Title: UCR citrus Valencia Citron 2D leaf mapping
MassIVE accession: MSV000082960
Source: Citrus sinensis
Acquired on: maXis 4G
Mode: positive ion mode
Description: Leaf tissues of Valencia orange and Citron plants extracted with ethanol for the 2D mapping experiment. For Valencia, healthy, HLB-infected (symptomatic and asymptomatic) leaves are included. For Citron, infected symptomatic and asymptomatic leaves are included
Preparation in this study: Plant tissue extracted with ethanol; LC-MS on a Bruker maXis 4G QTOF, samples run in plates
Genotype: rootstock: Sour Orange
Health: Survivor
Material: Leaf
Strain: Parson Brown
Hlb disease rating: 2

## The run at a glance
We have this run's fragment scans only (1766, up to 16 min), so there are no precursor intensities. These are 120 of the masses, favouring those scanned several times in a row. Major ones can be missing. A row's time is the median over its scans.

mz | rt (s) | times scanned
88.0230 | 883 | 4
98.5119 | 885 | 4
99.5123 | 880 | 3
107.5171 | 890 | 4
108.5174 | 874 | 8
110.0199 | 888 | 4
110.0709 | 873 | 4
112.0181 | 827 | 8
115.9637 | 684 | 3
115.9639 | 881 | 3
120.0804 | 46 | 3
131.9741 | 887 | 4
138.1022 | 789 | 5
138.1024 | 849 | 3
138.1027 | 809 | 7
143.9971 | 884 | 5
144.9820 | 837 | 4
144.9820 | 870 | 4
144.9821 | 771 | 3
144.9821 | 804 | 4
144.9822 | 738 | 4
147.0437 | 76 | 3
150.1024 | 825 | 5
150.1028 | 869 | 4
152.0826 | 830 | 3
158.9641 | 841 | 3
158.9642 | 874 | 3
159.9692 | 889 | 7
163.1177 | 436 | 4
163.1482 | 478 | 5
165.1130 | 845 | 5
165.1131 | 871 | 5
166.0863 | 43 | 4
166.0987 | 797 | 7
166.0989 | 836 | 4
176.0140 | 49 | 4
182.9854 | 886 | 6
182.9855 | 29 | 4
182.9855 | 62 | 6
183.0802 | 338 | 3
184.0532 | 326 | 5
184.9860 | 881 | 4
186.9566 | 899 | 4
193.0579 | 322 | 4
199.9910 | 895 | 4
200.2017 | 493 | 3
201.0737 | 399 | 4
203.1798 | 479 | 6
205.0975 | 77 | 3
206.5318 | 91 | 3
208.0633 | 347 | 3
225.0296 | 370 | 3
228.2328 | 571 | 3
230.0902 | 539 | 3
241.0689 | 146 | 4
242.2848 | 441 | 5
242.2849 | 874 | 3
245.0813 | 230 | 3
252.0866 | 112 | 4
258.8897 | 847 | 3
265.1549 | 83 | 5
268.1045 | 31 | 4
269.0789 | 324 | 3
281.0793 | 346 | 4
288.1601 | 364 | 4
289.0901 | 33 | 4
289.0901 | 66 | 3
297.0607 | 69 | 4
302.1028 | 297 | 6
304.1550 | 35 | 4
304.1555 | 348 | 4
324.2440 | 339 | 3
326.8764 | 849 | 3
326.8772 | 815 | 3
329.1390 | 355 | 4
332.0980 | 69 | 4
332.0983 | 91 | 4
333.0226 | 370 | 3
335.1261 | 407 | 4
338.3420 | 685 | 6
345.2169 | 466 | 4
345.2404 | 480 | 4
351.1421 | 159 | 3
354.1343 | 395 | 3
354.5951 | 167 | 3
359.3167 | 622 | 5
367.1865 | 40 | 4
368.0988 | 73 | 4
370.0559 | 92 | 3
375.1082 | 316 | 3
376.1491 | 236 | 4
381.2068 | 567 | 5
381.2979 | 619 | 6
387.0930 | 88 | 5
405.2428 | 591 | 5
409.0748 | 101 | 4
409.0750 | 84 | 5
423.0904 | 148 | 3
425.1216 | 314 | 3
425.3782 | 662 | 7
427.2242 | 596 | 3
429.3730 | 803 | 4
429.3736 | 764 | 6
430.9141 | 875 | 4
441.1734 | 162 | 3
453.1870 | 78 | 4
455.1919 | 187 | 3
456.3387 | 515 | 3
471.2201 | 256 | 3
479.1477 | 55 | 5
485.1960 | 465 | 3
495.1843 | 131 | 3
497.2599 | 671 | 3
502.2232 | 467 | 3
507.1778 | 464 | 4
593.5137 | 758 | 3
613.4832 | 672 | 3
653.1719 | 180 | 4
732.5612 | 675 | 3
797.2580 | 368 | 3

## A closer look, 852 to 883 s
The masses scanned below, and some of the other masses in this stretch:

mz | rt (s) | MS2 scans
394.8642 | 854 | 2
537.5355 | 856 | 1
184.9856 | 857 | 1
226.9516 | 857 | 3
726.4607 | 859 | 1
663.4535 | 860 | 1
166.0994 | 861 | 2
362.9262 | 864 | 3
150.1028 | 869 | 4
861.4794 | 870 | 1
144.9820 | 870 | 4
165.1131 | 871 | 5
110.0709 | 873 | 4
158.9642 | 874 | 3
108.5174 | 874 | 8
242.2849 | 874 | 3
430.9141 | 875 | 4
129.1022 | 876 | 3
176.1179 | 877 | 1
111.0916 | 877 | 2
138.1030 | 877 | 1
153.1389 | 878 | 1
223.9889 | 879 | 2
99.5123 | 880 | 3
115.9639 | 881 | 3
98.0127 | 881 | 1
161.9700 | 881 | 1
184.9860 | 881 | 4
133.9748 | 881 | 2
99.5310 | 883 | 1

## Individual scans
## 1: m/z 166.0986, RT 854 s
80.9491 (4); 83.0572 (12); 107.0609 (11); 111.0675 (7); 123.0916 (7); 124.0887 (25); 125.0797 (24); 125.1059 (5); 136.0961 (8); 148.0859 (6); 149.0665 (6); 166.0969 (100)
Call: Ion formula probably C8H12N3O+. A better scan would help confirm this.

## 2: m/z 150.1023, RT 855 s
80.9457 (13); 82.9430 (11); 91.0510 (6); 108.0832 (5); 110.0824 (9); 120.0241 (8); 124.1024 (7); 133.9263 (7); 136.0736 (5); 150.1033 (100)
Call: Ion formula probably C8H12N3+. A better scan would help confirm this.

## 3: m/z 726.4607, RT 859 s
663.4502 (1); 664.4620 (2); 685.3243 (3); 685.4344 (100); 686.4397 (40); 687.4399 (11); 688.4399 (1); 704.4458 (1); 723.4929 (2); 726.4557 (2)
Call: Tentative formulas, best first: C35H68NO14+ 0.09. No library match.

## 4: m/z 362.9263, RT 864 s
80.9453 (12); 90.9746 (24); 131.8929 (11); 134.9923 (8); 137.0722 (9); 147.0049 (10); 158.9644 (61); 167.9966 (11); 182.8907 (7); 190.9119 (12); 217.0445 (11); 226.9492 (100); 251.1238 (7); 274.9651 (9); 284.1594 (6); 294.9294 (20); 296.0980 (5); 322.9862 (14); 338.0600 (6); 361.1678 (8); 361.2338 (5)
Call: Reads as salt cluster ion. A better scan would help confirm this. (p = 0.76)

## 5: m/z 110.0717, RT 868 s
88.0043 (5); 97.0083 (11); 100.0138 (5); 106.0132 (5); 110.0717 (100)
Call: Likely formula C5H7N3 ([M+H]+, ion C5H8N3+).

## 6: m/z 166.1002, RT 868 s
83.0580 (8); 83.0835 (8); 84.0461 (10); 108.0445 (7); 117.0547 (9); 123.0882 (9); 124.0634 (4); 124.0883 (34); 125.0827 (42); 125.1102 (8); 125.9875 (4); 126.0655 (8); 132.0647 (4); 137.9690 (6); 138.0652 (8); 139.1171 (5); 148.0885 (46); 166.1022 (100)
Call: Losses from the precursor: H2O to 148.0885, C2H2O to 124.0883. Formula: undetermined. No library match.

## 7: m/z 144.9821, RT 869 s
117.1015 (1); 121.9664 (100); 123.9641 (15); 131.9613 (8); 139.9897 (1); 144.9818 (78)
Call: Reads as inorganic or metal-containing ion. (p = 0.80)

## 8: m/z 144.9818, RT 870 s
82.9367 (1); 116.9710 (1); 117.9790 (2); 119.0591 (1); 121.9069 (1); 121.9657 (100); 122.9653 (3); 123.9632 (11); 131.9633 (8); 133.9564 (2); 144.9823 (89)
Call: Reads as inorganic or metal-containing ion. (p = 0.80)

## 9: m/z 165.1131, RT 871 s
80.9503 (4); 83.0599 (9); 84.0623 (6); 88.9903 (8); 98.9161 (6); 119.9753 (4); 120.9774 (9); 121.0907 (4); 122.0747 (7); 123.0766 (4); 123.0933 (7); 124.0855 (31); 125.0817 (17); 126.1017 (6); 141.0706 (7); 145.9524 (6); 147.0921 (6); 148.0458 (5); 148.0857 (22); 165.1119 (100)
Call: Ion formula probably C8H13N4+. (p = 0.79).
Annotated peaks: 83.0599: C4H7N2+; 124.0855: C6H10N3+; 125.0817: C5H9N4+; 126.1017: C6H12N3+; 148.0857: C8H10N3+; 165.1119: C8H13N4+ (precursor)

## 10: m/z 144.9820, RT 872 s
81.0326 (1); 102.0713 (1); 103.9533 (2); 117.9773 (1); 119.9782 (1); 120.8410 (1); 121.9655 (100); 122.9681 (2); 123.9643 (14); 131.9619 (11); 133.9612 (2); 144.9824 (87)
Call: Reads as inorganic or metal-containing ion. (p = 0.80)

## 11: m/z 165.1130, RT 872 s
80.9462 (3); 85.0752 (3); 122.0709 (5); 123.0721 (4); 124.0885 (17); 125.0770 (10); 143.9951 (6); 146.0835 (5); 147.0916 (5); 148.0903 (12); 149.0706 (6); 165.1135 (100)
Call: Ion formula probably C8H13N4+.

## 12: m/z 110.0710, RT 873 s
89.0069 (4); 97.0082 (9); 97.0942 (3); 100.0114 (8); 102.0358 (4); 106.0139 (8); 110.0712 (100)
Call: Likely formula C5H7N3 ([M+H]+, ion C5H8N3+).

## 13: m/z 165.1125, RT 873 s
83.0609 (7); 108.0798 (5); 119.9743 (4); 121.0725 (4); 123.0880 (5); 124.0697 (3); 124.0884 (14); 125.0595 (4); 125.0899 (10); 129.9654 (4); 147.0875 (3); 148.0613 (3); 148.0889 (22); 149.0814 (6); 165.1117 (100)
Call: Ion formula probably C8H13N4+. A better scan would help confirm this.

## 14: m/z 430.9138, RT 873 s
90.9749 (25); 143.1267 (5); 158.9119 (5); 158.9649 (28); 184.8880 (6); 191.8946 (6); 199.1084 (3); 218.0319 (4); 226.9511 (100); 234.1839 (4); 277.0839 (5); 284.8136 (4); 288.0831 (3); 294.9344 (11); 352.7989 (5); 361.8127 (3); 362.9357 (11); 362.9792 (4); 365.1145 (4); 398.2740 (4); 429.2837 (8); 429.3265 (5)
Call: Reads as salt cluster ion. (p = 0.80)

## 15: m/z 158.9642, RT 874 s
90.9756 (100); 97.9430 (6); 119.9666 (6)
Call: Reads as salt cluster ion. A better scan would help confirm this. (p = 0.95)

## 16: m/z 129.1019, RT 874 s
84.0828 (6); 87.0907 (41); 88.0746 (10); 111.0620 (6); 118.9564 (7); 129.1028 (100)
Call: Likely formula C6H12N2O ([M+H]+, ion C6H13N2O+). (p = 0.86).
Annotated peaks: 87.0907: C4H11N2+; 88.0746: C4H10NO+; 129.1028: C6H13N2O+ (precursor)
Possible structures for C6H12N2O [M+H]+ (probability): 1-Acetylpiperazine, CC(=O)N1CCNCC1 0.21; not listed 0.79

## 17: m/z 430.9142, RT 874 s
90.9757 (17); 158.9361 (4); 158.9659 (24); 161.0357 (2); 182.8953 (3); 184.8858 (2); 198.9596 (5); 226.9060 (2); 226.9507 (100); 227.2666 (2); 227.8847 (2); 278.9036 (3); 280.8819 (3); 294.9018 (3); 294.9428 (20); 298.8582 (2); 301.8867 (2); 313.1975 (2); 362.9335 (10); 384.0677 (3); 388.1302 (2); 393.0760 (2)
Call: Reads as salt cluster ion. (p = 0.80)

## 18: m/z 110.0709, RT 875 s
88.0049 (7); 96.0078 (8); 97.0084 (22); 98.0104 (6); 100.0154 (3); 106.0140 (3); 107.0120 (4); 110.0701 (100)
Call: Likely formula C5H7N3 ([M+H]+, ion C5H8N3+).

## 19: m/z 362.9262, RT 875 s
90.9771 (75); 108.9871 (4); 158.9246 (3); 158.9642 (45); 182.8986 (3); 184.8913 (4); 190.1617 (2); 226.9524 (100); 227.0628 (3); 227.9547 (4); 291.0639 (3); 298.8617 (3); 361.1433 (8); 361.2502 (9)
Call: Reads as salt cluster ion. (p = 0.80)

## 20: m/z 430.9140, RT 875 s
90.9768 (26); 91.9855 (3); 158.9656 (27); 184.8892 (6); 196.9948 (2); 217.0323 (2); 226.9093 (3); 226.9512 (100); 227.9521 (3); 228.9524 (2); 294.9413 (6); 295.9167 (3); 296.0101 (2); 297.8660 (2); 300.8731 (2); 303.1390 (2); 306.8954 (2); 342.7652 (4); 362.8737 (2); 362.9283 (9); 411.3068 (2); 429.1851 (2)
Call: Reads as salt cluster ion. (p = 0.80)

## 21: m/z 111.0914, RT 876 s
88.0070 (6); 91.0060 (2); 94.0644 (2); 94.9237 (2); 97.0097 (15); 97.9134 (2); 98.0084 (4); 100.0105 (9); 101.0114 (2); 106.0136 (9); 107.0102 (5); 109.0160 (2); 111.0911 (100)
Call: Ion formula probably C6H11N2+. A better scan would help confirm this.

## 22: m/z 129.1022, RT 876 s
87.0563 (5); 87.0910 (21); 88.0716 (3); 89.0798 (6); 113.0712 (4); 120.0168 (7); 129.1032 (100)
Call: Likely formula C6H12N2O ([M+H]+, ion C6H13N2O+). (p = 0.71).
Annotated peaks: 87.0563: C3H7N2O+; 87.0910: C4H11N2+; 113.0712: C5H9N2O+; 129.1032: C6H13N2O+ (precursor)

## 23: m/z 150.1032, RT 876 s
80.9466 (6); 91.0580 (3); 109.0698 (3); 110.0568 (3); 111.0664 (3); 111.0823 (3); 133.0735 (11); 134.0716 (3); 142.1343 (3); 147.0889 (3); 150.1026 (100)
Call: Ion formula probably C8H12N3+. A better scan would help confirm this.

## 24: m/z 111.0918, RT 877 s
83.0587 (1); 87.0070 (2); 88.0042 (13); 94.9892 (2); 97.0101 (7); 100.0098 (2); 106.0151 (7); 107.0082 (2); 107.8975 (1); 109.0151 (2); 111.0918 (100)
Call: Ion formula probably C6H11N2+. A better scan would help confirm this.

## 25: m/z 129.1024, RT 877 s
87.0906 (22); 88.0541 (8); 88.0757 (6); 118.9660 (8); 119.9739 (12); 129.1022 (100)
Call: Likely formula C6H12N2O ([M+H]+, ion C6H13N2O+). A better scan would help confirm this. (p = 0.86).
Annotated peaks: 87.0906: C4H11N2+; 88.0757: C4H10NO+; 129.1022: C6H13N2O+ (precursor)
Possible structures for C6H12N2O [M+H]+ (probability): 1-Acetylpiperazine, CC(=O)N1CCNCC1 0.14; N-ethyl-N-(methyliminomethyl)acetamide, CCN(C=NC)C(C)=O 0.03; not listed 0.83

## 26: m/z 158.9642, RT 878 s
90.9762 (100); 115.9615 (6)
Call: Reads as salt cluster ion. A better scan would help confirm this. (p = 0.95)

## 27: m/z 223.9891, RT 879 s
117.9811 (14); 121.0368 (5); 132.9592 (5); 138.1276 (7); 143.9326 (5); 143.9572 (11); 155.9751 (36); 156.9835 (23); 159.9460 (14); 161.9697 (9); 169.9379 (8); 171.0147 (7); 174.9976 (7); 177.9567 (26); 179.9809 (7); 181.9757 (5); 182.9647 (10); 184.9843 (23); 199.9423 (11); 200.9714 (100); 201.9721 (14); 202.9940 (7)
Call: Reads as inorganic or metal-containing ion. (p = 0.80)

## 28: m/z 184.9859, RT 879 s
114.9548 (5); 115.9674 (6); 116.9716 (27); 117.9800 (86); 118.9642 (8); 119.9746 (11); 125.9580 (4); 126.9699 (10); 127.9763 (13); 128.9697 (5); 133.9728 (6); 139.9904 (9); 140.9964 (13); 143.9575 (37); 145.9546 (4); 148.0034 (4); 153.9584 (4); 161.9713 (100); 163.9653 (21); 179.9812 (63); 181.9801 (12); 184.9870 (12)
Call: Reads as inorganic or metal-containing ion. (p = 0.80)

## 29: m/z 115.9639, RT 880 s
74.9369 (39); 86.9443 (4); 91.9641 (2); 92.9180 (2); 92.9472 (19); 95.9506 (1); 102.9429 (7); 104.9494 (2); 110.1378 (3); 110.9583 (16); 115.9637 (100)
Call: Reads as inorganic or metal-containing ion. (p = 0.80)

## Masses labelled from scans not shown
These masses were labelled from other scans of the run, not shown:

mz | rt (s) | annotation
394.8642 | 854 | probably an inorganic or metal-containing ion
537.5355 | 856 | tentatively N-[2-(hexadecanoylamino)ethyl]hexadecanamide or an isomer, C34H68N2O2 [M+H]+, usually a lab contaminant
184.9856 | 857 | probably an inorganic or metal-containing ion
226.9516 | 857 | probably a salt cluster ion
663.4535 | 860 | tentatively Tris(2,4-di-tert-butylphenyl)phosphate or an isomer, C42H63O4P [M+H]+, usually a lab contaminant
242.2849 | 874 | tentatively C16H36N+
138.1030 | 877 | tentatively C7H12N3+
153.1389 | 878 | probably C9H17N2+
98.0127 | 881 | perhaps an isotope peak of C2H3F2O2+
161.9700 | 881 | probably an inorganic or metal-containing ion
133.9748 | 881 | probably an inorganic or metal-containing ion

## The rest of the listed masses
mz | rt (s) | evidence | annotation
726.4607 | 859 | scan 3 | not assigned
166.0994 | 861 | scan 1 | tentatively C8H12N3O+
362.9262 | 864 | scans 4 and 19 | probably a salt cluster ion
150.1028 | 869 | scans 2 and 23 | tentatively C8H12N3+
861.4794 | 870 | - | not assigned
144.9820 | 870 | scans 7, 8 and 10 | probably an inorganic or metal-containing ion
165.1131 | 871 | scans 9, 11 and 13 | tentatively C8H13N4+
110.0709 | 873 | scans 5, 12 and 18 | probably C5H7N3 [M+H]+
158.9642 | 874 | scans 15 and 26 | probably a salt cluster ion
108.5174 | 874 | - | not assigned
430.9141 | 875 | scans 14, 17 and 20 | probably a salt cluster ion
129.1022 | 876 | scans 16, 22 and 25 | probably C6H12N2O [M+H]+
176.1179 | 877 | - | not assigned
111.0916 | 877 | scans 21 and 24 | tentatively C6H11N2+
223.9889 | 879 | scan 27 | probably an inorganic or metal-containing ion
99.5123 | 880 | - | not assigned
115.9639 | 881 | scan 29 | probably an inorganic or metal-containing ion
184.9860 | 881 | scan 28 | probably an inorganic or metal-containing ion
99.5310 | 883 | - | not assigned